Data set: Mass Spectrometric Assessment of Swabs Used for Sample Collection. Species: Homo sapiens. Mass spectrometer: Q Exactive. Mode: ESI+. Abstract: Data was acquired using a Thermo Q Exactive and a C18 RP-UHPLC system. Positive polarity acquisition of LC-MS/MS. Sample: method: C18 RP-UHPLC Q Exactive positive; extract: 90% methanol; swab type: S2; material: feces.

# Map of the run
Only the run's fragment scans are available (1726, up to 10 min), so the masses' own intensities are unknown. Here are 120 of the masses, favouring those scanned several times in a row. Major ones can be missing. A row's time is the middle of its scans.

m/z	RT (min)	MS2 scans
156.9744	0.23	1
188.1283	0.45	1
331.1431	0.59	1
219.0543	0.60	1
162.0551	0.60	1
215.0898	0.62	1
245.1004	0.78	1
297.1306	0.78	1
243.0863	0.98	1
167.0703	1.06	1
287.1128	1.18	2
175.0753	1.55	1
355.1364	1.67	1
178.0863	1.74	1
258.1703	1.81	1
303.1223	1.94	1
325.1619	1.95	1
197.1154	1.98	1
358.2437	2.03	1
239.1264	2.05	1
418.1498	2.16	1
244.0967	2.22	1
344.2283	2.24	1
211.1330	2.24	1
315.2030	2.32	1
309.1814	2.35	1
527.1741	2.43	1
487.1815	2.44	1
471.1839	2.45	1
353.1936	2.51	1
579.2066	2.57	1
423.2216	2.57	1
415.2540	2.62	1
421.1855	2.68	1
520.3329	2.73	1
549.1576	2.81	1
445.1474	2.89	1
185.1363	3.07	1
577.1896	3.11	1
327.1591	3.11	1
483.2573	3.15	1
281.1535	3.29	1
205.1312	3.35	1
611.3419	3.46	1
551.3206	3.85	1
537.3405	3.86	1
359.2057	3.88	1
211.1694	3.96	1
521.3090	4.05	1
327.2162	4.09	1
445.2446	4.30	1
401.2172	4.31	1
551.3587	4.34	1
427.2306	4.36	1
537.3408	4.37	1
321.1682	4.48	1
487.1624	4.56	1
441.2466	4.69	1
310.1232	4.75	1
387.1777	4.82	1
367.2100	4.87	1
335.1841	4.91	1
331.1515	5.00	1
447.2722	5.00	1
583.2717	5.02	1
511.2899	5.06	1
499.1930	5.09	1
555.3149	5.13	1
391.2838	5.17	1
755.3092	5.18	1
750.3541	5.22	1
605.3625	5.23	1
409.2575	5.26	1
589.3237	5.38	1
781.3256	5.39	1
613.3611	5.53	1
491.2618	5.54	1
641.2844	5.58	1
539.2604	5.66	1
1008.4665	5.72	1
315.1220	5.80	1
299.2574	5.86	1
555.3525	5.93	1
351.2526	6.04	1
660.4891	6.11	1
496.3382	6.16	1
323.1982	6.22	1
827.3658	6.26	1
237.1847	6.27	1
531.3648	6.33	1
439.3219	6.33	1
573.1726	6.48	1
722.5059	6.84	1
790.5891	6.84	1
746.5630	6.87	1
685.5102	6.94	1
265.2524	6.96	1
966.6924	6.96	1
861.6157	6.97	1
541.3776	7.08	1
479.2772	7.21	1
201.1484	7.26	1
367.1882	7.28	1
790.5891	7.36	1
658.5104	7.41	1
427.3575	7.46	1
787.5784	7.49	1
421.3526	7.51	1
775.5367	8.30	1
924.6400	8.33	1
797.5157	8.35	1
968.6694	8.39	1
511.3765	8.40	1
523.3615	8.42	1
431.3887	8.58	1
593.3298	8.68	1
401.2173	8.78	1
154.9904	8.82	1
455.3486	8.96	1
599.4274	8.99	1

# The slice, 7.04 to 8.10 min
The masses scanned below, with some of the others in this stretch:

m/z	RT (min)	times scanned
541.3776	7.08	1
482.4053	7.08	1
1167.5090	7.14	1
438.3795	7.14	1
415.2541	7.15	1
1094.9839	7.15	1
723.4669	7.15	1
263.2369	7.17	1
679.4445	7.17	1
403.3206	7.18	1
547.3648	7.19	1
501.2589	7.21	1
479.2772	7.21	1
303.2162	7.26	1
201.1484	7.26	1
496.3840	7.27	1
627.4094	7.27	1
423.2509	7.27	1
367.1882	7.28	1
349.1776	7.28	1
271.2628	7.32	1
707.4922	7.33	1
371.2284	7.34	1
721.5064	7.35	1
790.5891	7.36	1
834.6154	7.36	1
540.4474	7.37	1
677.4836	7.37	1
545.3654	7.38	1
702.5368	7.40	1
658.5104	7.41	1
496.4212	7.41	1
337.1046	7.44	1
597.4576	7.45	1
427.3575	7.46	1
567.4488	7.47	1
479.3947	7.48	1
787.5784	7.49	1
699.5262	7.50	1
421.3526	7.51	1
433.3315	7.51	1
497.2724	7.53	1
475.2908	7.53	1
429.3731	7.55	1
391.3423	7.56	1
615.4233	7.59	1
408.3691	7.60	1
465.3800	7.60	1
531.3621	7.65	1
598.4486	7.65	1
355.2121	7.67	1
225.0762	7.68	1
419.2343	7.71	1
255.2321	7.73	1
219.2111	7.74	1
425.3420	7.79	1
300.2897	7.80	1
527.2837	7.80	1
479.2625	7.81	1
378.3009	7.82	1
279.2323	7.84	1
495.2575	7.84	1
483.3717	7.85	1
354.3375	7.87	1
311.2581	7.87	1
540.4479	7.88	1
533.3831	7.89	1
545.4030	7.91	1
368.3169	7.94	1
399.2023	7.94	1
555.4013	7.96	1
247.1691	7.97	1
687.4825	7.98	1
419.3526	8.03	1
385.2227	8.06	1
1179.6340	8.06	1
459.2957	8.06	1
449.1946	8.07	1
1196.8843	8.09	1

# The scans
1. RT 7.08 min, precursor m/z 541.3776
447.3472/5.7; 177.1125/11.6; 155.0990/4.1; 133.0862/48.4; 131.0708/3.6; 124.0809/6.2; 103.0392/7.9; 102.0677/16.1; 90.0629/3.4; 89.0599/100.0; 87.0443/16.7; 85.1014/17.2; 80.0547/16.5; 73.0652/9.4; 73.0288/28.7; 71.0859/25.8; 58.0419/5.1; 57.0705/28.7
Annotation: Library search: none. No confident formula. Low-mass fragments fit 133.0862 C6H13O3+, 103.0392 C4H7O3+, 89.0599 C4H9O2+, 87.0443 C4H7O2+, 85.1014 C6H13+, 73.0652 C4H9O+, 73.0288 C3H5O2+, 71.0859 C5H11+, 57.0705 C4H9+.

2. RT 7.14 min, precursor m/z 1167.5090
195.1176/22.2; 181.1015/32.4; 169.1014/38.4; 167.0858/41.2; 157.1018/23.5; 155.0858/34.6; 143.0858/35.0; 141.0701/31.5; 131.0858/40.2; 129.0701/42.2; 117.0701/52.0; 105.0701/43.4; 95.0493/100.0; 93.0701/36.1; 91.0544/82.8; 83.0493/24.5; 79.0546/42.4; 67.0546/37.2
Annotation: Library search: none. No confident formula. Low-mass fragments fit 169.1014 C13H13+, 157.1018 C12H13+, 155.0858 C12H11+, 143.0858 C11H11+, 141.0701 C11H9+, 131.0858 C10H11+, 129.0701 C10H9+, 117.0701 C9H9+, 105.0701 C8H9+, 95.0493 C6H7O+, 93.0701 C7H9+, 91.0544 C7H7+, 83.0493 C5H7O+, 79.0546 C6H7+, 67.0546 C5H7+.

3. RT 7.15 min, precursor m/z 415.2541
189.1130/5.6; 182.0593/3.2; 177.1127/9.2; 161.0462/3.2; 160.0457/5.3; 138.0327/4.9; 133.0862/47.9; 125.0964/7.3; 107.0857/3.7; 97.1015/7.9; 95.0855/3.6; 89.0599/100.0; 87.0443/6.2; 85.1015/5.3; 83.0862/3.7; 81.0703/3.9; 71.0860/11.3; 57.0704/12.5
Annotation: [M+H]+ of C18H38O10; probably Nonaethylene glycol, OCCOCCOCCOCCOCCOCCOCCOCCOCCO or a near isomer. Confidence 0.88. Likely class: Organooxygen compounds.
Possible structures for C18H38O10 [M+H]+ (probability):
44% Nonaethylene glycol, OCCOCCOCCOCCOCCOCCOCCOCCOCCO
56% none of these
Peaks:
m/z 57.0704 C4H9+
m/z 71.0860 C5H11+
m/z 85.1015 C6H13+
m/z 87.0443 C4H7O2+
m/z 89.0599 C4H9O2+
m/z 97.1015 C7H13+
m/z 125.0964 C8H13O+
m/z 133.0862 C6H13O3+
m/z 177.1127 C8H17O4+
m/z 189.1130 C9H17O4+

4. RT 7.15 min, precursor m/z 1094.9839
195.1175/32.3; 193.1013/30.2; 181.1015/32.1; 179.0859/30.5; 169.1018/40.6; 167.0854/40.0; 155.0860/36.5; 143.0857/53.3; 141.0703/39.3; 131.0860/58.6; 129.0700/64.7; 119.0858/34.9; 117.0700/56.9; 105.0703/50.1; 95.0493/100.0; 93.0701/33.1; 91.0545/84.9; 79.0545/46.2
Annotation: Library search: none. No confident formula. Low-mass fragments fit 169.1018 C13H13+, 155.0860 C12H11+, 143.0857 C11H11+, 141.0703 C11H9+, 131.0860 C10H11+, 129.0700 C10H9+, 119.0858 C9H11+, 117.0700 C9H9+, 105.0703 C8H9+, 95.0493 C6H7O+, 93.0701 C7H9+, 91.0545 C7H7+, 79.0545 C6H7+.

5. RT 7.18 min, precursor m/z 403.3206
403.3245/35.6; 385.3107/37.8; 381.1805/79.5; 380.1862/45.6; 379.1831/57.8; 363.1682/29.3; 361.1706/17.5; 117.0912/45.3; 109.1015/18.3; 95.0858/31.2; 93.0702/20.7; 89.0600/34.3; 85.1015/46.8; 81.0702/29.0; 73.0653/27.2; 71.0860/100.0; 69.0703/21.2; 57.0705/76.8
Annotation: The ion is C26H43O3+. This scan alone may not settle the call. Confidence 0.97.
Peaks:
m/z 57.0705 C4H9+
m/z 69.0703 C5H9+
m/z 71.0860 C5H11+
m/z 73.0653 C4H9O+
m/z 81.0702 C6H9+
m/z 85.1015 C6H13+
m/z 93.0702 C7H9+
m/z 95.0858 C7H11+
m/z 109.1015 C8H13+
m/z 117.0912 C6H13O2+
m/z 385.3107 C26H41O2+ (loss of H2O)
m/z 403.3245 C26H43O3+ precursor

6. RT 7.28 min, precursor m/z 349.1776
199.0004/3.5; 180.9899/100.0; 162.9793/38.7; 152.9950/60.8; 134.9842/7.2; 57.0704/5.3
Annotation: The ion is C16H30O6P+. Another ion of the same compound would help confirm this. Confidence 0.91.
Peaks:
m/z 57.0704 C4H9+
m/z 134.9842 C3H4O4P+
m/z 152.9950 C3H6O5P+
m/z 162.9793 C4H4O5P+
m/z 180.9899 C4H6O6P+

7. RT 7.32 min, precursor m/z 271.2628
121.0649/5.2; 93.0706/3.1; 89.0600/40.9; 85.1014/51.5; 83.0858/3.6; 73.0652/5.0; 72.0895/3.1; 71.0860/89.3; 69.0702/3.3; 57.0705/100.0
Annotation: Likely formula C17H34O2 ([M+H]+, ion C17H35O2+). Confidence 0.77.
Possible structures for C17H34O2 [M+H]+ (probability):
4% CC(C)CCCCCCCCCCOC(=O)C(C)C (in silico)
4% tridecyl 2-methylpropanoate, CCCCCCCCCCCCCOC(=O)C(C)C
92% none of these
Peaks:
m/z 57.0705 C4H9+
m/z 71.0860 C5H11+
m/z 73.0652 C4H9O+
m/z 85.1014 C6H13+

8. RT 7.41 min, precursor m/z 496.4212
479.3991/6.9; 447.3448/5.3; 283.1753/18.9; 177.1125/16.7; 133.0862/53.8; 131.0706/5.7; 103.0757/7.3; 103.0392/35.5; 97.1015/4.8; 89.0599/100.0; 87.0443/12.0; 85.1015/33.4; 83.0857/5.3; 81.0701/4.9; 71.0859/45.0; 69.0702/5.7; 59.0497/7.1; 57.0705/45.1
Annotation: Likely formula C26H54O7 ([M+NH4]+, ion C26H58NO7+). Confidence 0.99. Likely class: Organooxygen compounds.
Possible structures for C26H54O7 [M+NH4]+ (probability):
48% 3,6,9,12,15,18-Hexaoxadotriacontan-1-ol, CCCCCCCCCCCCCCOCCOCCOCCOCCOCCOCCO
52% none of these
Peaks:
m/z 57.0705 C4H9+
m/z 59.0497 C3H7O+
m/z 69.0702 C5H9+
m/z 71.0859 C5H11+
m/z 81.0701 C6H9+
m/z 83.0857 C6H11+
m/z 85.1015 C6H13+
m/z 87.0443 C4H7O2+
m/z 97.1015 C7H13+
m/z 103.0392 C4H7O3+
m/z 103.0757 C5H11O2+
m/z 131.0706 C6H11O3+
m/z 283.1753 C12H27O7+

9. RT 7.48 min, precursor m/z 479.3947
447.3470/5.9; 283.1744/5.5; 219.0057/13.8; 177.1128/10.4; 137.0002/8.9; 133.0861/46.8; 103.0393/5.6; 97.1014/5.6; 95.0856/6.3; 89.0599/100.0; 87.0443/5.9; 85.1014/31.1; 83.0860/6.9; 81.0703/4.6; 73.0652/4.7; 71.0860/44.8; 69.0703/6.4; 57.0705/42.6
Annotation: Elutes with scan 8, and together they fit one molecule, C26H54O7, as [M+NH4]+ there and [M+H]+ here. Tentatively 3,6,9,12,15,18-Hexaoxadotriacontan-1-ol, CCCCCCCCCCCCCCOCCOCCOCCOCCOCCOCCO or a related isomer (C26H54O7, [M+H]+). Confidence 0.65. Likely class: Organooxygen compounds.
Peaks:
m/z 57.0705 C4H9+
m/z 69.0703 C5H9+
m/z 71.0860 C5H11+
m/z 73.0652 C4H9O+
m/z 81.0703 C6H9+
m/z 83.0860 C6H11+
m/z 85.1014 C6H13+
m/z 87.0443 C4H7O2+
m/z 95.0856 C7H11+
m/z 97.1014 C7H13+
m/z 103.0393 C4H7O3+
m/z 283.1744 C12H27O7+

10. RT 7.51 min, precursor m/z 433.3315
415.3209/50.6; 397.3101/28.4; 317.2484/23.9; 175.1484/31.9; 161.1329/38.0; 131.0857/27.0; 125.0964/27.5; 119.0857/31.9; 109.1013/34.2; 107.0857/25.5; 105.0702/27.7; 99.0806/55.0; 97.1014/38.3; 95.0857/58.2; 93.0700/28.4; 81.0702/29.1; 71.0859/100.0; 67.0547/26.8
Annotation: The ion is C27H45O4+. Confidence 0.97.
Peaks:
m/z 67.0547 C5H7+
m/z 71.0859 C5H11+
m/z 81.0702 C6H9+
m/z 93.0700 C7H9+
m/z 95.0857 C7H11+
m/z 97.1014 C7H13+
m/z 99.0806 C6H11O+
m/z 105.0702 C8H9+
m/z 107.0857 C8H11+
m/z 109.1013 C8H13+
m/z 119.0857 C9H11+
m/z 125.0964 C8H13O+
m/z 131.0857 C10H11+
m/z 161.1329 C12H17+
m/z 175.1484 C13H19+
m/z 317.2484 C21H33O2+
m/z 397.3101 C27H41O2+ (loss of 2 H2O)
m/z 415.3209 C27H43O3+ (loss of H2O)

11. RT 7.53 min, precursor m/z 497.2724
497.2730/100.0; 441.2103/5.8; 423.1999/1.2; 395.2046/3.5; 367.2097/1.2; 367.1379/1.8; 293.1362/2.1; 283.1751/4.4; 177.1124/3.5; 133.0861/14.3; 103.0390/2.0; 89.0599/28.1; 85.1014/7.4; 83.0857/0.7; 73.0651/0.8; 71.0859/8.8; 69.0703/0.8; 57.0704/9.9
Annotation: Likely formula C24H42O9 ([M+Na]+, ion C24H42NaO9+). Confidence 0.91.
Peaks:
m/z 57.0704 C4H9+
m/z 71.0859 C5H11+
m/z 85.1014 C6H13+
m/z 89.0599 C4H9O2+
m/z 103.0390 C4H7O3+
m/z 133.0861 C6H13O3+
m/z 177.1124 C8H17O4+
m/z 283.1751 C12H27O7+
m/z 293.1362 C14H22NaO5+
m/z 367.1379 C16H24NaO8+
m/z 367.2097 C18H32NaO6+
m/z 395.2046 C19H32NaO7+
m/z 423.1999 C20H32NaO8+ (loss of C4H10O)
m/z 441.2103 C20H34NaO9+ (loss of C4H8)
m/z 497.2730 C24H42NaO9+ precursor

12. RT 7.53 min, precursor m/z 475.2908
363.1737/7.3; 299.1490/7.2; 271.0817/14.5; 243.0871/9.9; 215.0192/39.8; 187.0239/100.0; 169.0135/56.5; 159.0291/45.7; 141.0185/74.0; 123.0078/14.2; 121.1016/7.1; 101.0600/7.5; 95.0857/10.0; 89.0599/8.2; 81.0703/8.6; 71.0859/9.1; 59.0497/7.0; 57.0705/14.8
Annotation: Elutes with scan 11, and together they fit one molecule, C24H42O9, as [M+Na]+ there and [M+H]+ here. That would make the ion C24H43O9+.
Peaks:
m/z 57.0705 C4H9+
m/z 59.0497 C3H7O+
m/z 71.0859 C5H11+
m/z 81.0703 C6H9+
m/z 89.0599 C4H9O2+
m/z 95.0857 C7H11+
m/z 101.0600 C5H9O2+
m/z 121.1016 C9H13+
m/z 141.0185 C6H5O4+
m/z 159.0291 C6H7O5+
m/z 169.0135 C7H5O5+
m/z 187.0239 C7H7O6+
m/z 215.0192 C8H7O7+
m/z 243.0871 C11H15O6+
m/z 299.1490 C15H23O6+

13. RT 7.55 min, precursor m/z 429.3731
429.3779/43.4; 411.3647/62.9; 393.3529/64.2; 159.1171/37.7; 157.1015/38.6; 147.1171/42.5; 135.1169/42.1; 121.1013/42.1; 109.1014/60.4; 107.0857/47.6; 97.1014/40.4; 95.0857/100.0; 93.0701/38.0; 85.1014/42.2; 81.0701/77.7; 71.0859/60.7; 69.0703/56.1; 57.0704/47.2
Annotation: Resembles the [M+H-H2O]+ spectrum of cholestan-6-oxo-3,5-diol (LMST01010126) (CC(C)CCCC(C)C1CCC2C3CC(=O)C4(O)CC(O)CCC4(C)C3CCC12C, m/z 401.3414); the precursor differs by +C2H4. Ion formula C29H49O2+. The formula is firmer than the structure.
Peaks:
m/z 57.0704 C4H9+
m/z 69.0703 C5H9+
m/z 71.0859 C5H11+
m/z 81.0701 C6H9+
m/z 85.1014 C6H13+
m/z 93.0701 C7H9+
m/z 95.0857 C7H11+
m/z 97.1014 C7H13+
m/z 107.0857 C8H11+
m/z 109.1014 C8H13+
m/z 121.1013 C9H13+
m/z 135.1169 C10H15+
m/z 147.1171 C11H15+
m/z 157.1015 C12H13+
m/z 159.1171 C12H15+
m/z 393.3529 C29H45+ (loss of 2 H2O)
m/z 411.3647 C29H47O+ (loss of H2O)
m/z 429.3779 C29H49O2+ precursor

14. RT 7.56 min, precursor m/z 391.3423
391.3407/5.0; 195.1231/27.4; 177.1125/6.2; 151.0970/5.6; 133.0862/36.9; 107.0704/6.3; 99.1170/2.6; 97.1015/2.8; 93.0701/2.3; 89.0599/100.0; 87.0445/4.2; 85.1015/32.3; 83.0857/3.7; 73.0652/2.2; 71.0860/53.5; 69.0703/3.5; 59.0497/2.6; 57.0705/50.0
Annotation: The ion is C22H47O5+. Confidence 1.00. Likely class: Organooxygen compounds.
Peaks:
m/z 57.0705 C4H9+
m/z 71.0860 C5H11+
m/z 85.1015 C6H13+
m/z 87.0445 C4H7O2+
m/z 107.0704 C4H11O3+
m/z 151.0970 C6H15O4+
m/z 195.1231 C8H19O5+
m/z 391.3407 C22H47O5+ precursor

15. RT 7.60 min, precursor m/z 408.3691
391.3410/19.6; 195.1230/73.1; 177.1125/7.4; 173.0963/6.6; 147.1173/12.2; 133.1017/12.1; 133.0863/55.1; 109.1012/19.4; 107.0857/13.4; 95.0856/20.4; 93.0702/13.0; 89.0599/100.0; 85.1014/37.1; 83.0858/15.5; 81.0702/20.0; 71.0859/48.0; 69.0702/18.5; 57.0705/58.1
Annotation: Tentatively 2-[2-[2-(2-tetradecoxyethoxy)ethoxy]ethoxy]ethanol, CCCCCCCCCCCCCCOCCOCCOCCOCCO or a related isomer (C22H46O5, [M+NH4]+). Confidence 0.65. Likely class: Organooxygen compounds.
Peaks:
m/z 57.0705 C4H9+
m/z 69.0702 C5H9+
m/z 71.0859 C5H11+
m/z 81.0702 C6H9+
m/z 83.0858 C6H11+
m/z 85.1014 C6H13+
m/z 93.0702 C7H9+
m/z 95.0856 C7H11+
m/z 107.0857 C8H11+
m/z 109.1012 C8H13+
m/z 133.1017 C10H13+
m/z 147.1173 C11H15+
m/z 195.1230 C8H19O5+
m/z 391.3410 C22H47O5+ (loss of NH3)

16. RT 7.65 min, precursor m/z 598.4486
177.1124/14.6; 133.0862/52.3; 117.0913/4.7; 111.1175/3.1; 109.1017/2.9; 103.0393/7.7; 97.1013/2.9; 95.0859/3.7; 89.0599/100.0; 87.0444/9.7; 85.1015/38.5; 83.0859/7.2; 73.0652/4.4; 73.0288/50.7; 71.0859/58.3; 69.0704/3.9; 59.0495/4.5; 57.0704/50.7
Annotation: Likely formula C30H60O10 ([M+NH4]+, ion C30H64NO10+). Confidence 0.97. Likely class: Carboxylic acids and derivatives.
Possible structures for C30H60O10 [M+NH4]+ (probability):
18% CCCCCCCCCCCCCOCCOCCOCCOCCOCCOCCOCCOCCOC=O (in silico)
4% CCCCCCCCCCCCCOCCOCCOCCOCCOCCOCCOCCOCCC(=O)O
78% none of these
Peaks:
m/z 57.0704 C4H9+
m/z 59.0495 C3H7O+
m/z 71.0859 C5H11+
m/z 73.0288 C3H5O2+
m/z 73.0652 C4H9O+
m/z 83.0859 C6H11+
m/z 85.1015 C6H13+
m/z 87.0444 C4H7O2+
m/z 89.0599 C4H9O2+
m/z 103.0393 C4H7O3+
m/z 117.0913 C6H13O2+
m/z 133.0862 C6H13O3+
m/z 177.1124 C8H17O4+

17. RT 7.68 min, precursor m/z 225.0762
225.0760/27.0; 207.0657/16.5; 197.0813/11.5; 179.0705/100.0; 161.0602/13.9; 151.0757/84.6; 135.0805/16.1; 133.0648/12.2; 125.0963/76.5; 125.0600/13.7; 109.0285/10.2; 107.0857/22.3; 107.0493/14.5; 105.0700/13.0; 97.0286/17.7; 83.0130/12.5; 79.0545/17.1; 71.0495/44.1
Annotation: The ion is C11H13O5+. Confidence 1.00.
Peaks:
m/z 71.0495 C4H7O+
m/z 79.0545 C6H7+
m/z 83.0130 C4H3O2+
m/z 97.0286 C5H5O2+
m/z 105.0700 C8H9+
m/z 107.0493 C7H7O+
m/z 107.0857 C8H11+
m/z 109.0285 C6H5O2+
m/z 125.0600 C7H9O2+
m/z 125.0963 C8H13O+ (loss of C3O4)
m/z 133.0648 C9H9O+ (loss of C2H4O4)
m/z 135.0805 C9H11O+ (loss of C2H2O4)
m/z 151.0757 C9H11O2+ (loss of C2H2O3)
m/z 161.0602 C10H9O2+ (loss of CH2O2 + H2O)
m/z 179.0705 C10H11O3+ (loss of CH2O2)
m/z 197.0813 C10H13O4+ (loss of CO)
m/z 207.0657 C11H11O4+ (loss of H2O)
m/z 225.0760 C11H13O5+ precursor

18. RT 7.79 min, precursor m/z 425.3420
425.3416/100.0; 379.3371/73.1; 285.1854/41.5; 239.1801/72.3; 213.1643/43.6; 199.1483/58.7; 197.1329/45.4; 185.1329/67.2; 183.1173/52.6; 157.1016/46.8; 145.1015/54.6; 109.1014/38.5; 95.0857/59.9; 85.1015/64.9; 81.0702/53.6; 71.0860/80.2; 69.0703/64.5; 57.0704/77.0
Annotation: The ion is C29H45O2+. Confidence 0.93.
Peaks:
m/z 57.0704 C4H9+
m/z 69.0703 C5H9+
m/z 71.0860 C5H11+
m/z 81.0702 C6H9+
m/z 85.1015 C6H13+
m/z 95.0857 C7H11+
m/z 109.1014 C8H13+
m/z 145.1015 C11H13+
m/z 157.1016 C12H13+
m/z 183.1173 C14H15+
m/z 185.1329 C14H17+
m/z 197.1329 C15H17+
m/z 199.1483 C15H19+
m/z 213.1643 C16H21+
m/z 239.1801 C18H23+
m/z 285.1854 C19H25O2+
m/z 379.3371 C28H43+ (loss of CH2O2)
m/z 425.3416 C29H45O2+ precursor

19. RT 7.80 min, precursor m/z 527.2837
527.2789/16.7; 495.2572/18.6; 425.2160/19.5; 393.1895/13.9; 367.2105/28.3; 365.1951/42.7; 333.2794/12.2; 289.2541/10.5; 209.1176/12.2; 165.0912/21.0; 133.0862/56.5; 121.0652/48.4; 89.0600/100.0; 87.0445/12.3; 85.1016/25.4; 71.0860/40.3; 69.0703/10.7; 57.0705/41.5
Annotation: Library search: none. No confident formula. Mass differences fit CH4O to 495.2572. Low-mass fragments fit 133.0862 C6H13O3+, 121.0652 C8H9O+, 89.0600 C4H9O2+, 87.0445 C4H7O2+, 85.1016 C6H13+, 71.0860 C5H11+, 69.0703 C5H9+, 57.0705 C4H9+.

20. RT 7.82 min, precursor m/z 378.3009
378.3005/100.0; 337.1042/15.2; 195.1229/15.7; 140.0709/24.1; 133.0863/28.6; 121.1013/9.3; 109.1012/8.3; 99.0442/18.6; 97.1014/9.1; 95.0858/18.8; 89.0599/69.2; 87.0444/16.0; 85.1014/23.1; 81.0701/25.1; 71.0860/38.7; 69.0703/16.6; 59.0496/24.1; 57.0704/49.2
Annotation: Best ion formula, uncertain: C23H40NO3+. Confidence 0.82.
Peaks:
m/z 57.0704 C4H9+
m/z 59.0496 C3H7O+
m/z 69.0703 C5H9+
m/z 71.0860 C5H11+
m/z 81.0701 C6H9+
m/z 85.1014 C6H13+
m/z 87.0444 C4H7O2+
m/z 95.0858 C7H11+
m/z 97.1014 C7H13+
m/z 99.0442 C5H7O2+
m/z 109.1012 C8H13+
m/z 121.1013 C9H13+
m/z 140.0709 C7H10NO2+
m/z 378.3005 C23H40NO3+ precursor

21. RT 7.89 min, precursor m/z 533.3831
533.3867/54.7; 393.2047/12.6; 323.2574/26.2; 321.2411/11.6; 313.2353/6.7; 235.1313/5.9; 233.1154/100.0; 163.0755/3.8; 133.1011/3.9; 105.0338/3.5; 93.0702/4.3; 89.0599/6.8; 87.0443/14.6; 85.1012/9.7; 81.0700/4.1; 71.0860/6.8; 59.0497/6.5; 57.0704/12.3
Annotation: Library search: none. No confident formula. Low-mass fragments fit 89.0599 C4H9O2+, 87.0443 C4H7O2+, 85.1012 C6H13+, 71.0860 C5H11+, 59.0497 C3H7O+, 57.0704 C4H9+.

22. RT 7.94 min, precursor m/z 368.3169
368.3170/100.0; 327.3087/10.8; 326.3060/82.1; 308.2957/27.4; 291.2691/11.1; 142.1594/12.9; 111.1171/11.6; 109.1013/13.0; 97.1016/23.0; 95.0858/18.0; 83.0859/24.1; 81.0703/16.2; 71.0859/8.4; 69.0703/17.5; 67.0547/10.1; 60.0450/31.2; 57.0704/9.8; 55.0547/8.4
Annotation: Best ion formula, uncertain: C22H42NO3+. Confidence 0.81.
Peaks:
m/z 55.0547 C4H7+
m/z 57.0704 C4H9+
m/z 60.0450 C2H6NO+
m/z 67.0547 C5H7+
m/z 69.0703 C5H9+
m/z 71.0859 C5H11+
m/z 81.0703 C6H9+
m/z 83.0859 C6H11+
m/z 95.0858 C7H11+
m/z 97.1016 C7H13+
m/z 109.1013 C8H13+
m/z 111.1171 C8H15+
m/z 142.1594 C9H20N+
m/z 291.2691 C20H35O+ (loss of C2H7NO2)
m/z 308.2957 C20H38NO+ (loss of C2H4O2)
m/z 326.3060 C20H40NO2+ (loss of C2H2O)
m/z 368.3170 C22H42NO3+ precursor

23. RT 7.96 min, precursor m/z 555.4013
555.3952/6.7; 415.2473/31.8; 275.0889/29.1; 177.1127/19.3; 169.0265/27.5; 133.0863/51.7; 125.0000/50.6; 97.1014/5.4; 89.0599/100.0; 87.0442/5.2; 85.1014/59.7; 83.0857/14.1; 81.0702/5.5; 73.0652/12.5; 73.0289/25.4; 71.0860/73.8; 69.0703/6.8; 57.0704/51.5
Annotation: Likely formula C28H59O8P ([M+H]+, ion C28H60O8P+). Confidence 0.93. Likely class: Organic phosphoric acids and derivatives.
Possible structures for C28H59O8P [M+H]+ (probability):
44% bis[2-(2-decoxyethoxy)ethyl] hydrogen phosphate, CCCCCCCCCCOCCOCCOP(=O)(O)OCCOCCOCCCCCCCCCC
6% CCCCCCCCCCCCCCCCCCCCOCCOCCOCCOCCOP(=O)(O)O
50% none of these
Peaks:
m/z 57.0704 C4H9+
m/z 69.0703 C5H9+
m/z 71.0860 C5H11+
m/z 73.0289 C3H5O2+
m/z 73.0652 C4H9O+
m/z 81.0702 C6H9+
m/z 83.0857 C6H11+
m/z 85.1014 C6H13+
m/z 87.0442 C4H7O2+
m/z 97.1014 C7H13+
m/z 125.0000 C2H6O4P+
m/z 169.0265 C4H10O5P+
m/z 275.0889 C8H20O8P+
m/z 415.2473 C18H40O8P+

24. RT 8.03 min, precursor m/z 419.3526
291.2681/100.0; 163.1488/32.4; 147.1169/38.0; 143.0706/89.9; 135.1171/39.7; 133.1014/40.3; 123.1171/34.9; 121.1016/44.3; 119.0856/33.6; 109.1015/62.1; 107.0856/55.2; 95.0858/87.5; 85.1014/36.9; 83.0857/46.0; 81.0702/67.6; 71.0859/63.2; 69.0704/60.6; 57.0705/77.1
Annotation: The ion is C27H47O3+. Confidence 1.00.
Peaks:
m/z 57.0705 C4H9+
m/z 69.0704 C5H9+
m/z 71.0859 C5H11+
m/z 81.0702 C6H9+
m/z 83.0857 C6H11+
m/z 85.1014 C6H13+
m/z 95.0858 C7H11+
m/z 107.0856 C8H11+
m/z 109.1015 C8H13+
m/z 119.0856 C9H11+
m/z 121.1016 C9H13+
m/z 123.1171 C9H15+
m/z 133.1014 C10H13+
m/z 135.1171 C10H15+
m/z 143.0706 C7H11O3+
m/z 147.1169 C11H15+
m/z 163.1488 C12H19+
m/z 291.2681 C20H35O+

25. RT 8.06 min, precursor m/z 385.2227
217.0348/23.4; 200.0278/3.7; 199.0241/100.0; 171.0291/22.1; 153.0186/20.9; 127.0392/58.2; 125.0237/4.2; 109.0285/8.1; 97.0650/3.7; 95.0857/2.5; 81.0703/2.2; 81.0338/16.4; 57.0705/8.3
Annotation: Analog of Dodecyl gallate (CCCCCCCCCCCCOC(=O)c1cc(O)c(O)c(O)c1); mass difference +46.0055, +CH2O2. That gives C20H32O7 ([M+H]+). The formula is firmer than the structure.
Peaks:
m/z 57.0705 C4H9+
m/z 81.0338 C5H5O+
m/z 81.0703 C6H9+
m/z 95.0857 C7H11+
m/z 109.0285 C6H5O2+
m/z 125.0237 C6H5O3+
m/z 127.0392 C6H7O3+
m/z 153.0186 C7H5O4+
m/z 171.0291 C7H7O5+
m/z 199.0241 C8H7O6+
m/z 217.0348 C8H9O7+

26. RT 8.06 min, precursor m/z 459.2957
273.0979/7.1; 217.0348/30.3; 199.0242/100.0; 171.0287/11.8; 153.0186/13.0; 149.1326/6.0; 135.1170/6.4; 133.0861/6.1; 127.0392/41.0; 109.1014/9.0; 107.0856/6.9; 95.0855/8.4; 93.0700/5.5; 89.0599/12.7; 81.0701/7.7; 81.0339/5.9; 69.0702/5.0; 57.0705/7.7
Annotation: Likely formula C24H42O8 ([M+H]+, ion C24H43O8+). Confidence 0.92. Likely class: Carboxylic acids and derivatives.
Possible structures for C24H42O8 [M+H]+ (probability):
37% tetrabutyl butane-1,2,3,4-tetracarboxylate, CCCCOC(=O)CC(C(=O)OCCCC)C(CC(=O)OCCCC)C(=O)OCCCC
13% tetrakis(2-methylpropyl) butane-1,2,3,4-tetracarboxylate, CC(C)COC(=O)CC(C(=O)OCC(C)C)C(CC(=O)OCC(C)C)C(=O)OCC(C)C
4% tetrabutan-2-yl butane-1,2,3,4-tetracarboxylate, CCC(C)OC(=O)CC(C(=O)OC(C)CC)C(CC(=O)OC(C)CC)C(=O)OC(C)CC
3% tetratert-butyl butane-1,2,3,4-tetracarboxylate, CC(C)(C)OC(=O)CC(C(=O)OC(C)(C)C)C(CC(=O)OC(C)(C)C)C(=O)OC(C)(C)C
43% none of these
Peaks:
m/z 57.0705 C4H9+
m/z 69.0702 C5H9+
m/z 81.0339 C5H5O+
m/z 81.0701 C6H9+
m/z 89.0599 C4H9O2+
m/z 93.0700 C7H9+
m/z 95.0855 C7H11+
m/z 107.0856 C8H11+
m/z 109.1014 C8H13+
m/z 127.0392 C6H7O3+
m/z 133.0861 C6H13O3+
m/z 135.1170 C10H15+
m/z 149.1326 C11H17+
m/z 153.0186 C7H5O4+
m/z 171.0287 C7H7O5+
m/z 199.0242 C8H7O6+
m/z 217.0348 C8H9O7+
m/z 273.0979 C12H17O7+

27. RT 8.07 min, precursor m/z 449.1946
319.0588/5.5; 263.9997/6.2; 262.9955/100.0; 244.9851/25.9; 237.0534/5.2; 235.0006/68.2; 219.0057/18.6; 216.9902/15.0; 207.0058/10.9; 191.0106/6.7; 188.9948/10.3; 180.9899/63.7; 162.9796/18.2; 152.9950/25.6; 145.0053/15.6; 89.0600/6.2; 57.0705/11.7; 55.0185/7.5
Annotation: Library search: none. Formula candidates: C20H34O9P+, score 0.08. Low-mass fragments fit 89.0600 C4H9O2+, 57.0705 C4H9+, 55.0185 C3H3O+.

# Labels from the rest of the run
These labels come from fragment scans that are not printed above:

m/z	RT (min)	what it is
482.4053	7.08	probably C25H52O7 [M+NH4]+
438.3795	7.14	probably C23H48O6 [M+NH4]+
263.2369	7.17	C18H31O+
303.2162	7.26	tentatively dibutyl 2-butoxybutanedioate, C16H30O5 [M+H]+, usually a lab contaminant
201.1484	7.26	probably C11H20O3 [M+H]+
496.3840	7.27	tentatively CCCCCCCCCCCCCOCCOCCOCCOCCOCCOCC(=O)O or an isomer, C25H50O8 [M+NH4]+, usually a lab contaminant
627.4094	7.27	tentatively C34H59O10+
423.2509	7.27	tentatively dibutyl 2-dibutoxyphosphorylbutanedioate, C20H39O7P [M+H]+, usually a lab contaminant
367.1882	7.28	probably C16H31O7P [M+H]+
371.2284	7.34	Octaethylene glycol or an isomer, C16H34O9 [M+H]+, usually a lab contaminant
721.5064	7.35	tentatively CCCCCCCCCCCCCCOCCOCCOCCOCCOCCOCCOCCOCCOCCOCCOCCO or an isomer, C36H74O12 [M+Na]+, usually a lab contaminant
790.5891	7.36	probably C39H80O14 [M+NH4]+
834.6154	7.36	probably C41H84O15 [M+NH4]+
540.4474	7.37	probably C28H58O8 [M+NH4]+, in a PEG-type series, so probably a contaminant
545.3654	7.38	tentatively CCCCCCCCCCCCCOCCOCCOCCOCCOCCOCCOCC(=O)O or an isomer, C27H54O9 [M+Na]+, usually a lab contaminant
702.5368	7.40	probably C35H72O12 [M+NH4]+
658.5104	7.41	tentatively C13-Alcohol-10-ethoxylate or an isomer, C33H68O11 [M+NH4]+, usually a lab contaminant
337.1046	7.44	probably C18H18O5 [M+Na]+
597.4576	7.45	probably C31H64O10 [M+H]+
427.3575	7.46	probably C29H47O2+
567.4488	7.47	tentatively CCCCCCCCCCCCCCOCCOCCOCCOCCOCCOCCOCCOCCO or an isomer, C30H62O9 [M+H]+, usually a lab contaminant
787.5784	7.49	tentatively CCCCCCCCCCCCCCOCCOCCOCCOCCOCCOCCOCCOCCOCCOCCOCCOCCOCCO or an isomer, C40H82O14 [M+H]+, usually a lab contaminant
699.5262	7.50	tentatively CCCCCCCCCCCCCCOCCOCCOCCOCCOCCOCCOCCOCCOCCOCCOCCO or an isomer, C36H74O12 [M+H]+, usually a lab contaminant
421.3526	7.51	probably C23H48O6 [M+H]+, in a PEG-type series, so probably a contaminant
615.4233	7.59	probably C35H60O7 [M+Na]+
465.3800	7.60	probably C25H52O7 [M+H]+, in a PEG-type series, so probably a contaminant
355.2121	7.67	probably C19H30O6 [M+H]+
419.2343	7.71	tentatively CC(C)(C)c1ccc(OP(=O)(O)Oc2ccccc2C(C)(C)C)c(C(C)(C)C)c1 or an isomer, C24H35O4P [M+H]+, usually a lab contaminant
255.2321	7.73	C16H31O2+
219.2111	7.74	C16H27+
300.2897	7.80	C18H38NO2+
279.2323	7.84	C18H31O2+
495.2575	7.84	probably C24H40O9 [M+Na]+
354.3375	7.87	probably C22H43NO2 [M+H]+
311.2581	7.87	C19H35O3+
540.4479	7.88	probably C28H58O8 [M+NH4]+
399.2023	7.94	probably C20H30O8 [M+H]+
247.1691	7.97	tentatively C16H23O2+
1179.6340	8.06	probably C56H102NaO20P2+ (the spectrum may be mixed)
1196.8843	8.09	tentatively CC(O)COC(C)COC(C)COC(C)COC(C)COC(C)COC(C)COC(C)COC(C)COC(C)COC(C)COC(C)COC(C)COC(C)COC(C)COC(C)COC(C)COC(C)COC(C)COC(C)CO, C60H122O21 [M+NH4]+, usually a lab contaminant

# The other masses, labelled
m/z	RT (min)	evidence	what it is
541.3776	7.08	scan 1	unknown
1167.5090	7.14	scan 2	unknown
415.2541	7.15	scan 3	likely Nonaethylene glycol or an isomer, C18H38O10 [M+H]+, usually a lab contaminant
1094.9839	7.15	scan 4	unknown
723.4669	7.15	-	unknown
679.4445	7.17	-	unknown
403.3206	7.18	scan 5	probably C26H43O3+
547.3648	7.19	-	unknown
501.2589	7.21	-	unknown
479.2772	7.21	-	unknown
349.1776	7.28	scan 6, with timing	probably [M+H-H2O]+ of the molecule that gives 367.1882 (C16H31O7P)
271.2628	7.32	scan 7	probably C17H34O2 [M+H]+
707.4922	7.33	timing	probably [M+Na]+ of the molecule that gives 702.5368 (C35H72O12)
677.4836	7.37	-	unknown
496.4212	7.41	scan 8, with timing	probably [M+NH4]+ of the molecule that gives 479.3947 (tentatively 3,6,9,12,15,18-Hexaoxadotriacontan-1-ol or an isomer), usually a lab contaminant
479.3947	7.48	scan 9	tentatively 3,6,9,12,15,18-Hexaoxadotriacontan-1-ol or an isomer, C26H54O7 [M+H]+, usually a lab contaminant
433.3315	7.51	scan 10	C27H45O4+
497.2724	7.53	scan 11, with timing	probably [M+Na]+ of the molecule that gives 475.2908 (C24H42O9)
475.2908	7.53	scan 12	probably C24H42O9 [M+H]+
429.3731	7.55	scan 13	C29H49O2+
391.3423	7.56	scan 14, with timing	probably [M+H]+ of the molecule that gives 408.3691 (C22H46O5), usually a lab contaminant
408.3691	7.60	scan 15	tentatively 2-[2-[2-(2-tetradecoxyethoxy)ethoxy]ethoxy]ethanol or an isomer, C22H46O5 [M+NH4]+, usually a lab contaminant
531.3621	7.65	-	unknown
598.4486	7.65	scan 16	probably C30H60O10 [M+NH4]+
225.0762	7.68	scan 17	C11H13O5+
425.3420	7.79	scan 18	C29H45O2+
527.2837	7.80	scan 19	unknown
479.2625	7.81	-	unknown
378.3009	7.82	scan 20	tentatively C23H40NO3+
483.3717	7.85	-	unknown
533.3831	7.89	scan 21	unknown
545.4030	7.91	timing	probably [M+Na]+ of the molecule that gives 540.4479 (C28H58O8)
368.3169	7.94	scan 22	tentatively C22H42NO3+
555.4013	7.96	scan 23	probably C28H59O8P [M+H]+
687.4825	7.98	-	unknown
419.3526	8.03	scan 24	C27H47O3+
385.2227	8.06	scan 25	probably C20H32O7 [M+H]+
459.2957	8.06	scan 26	probably C24H42O8 [M+H]+
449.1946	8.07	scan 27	unknown

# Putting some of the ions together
- At 7.28 min, 2 masses probably come from one molecule, C16H31O7P: 367.1882 [M+H]+ and 349.1776 [M+H-H2O]+.
- At 7.40 min, 2 masses probably come from one molecule, C35H72O12: 702.5368 [M+NH4]+ and 707.4922 [M+Na]+.
- At 7.48 min, 2 masses probably come from one molecule, tentatively 3,6,9,12,15,18-Hexaoxadotriacontan-1-ol or an isomer (C26H54O7), usually a lab contaminant: 479.3947 [M+H]+ and 496.4212 [M+NH4]+.
- At 7.53 min, 2 masses probably come from one molecule, C24H42O9: 475.2908 [M+H]+ and 497.2724 [M+Na]+.
- At 7.60 min, 2 masses probably come from one molecule, tentatively 2-[2-[2-(2-tetradecoxyethoxy)ethoxy]ethoxy]ethanol or an isomer (C22H46O5), usually a lab contaminant: 408.3691 [M+NH4]+ and 391.3423 [M+H]+.
- At 7.88 min, 2 masses probably come from one molecule, C28H58O8: 540.4479 [M+NH4]+ and 545.4030 [M+Na]+.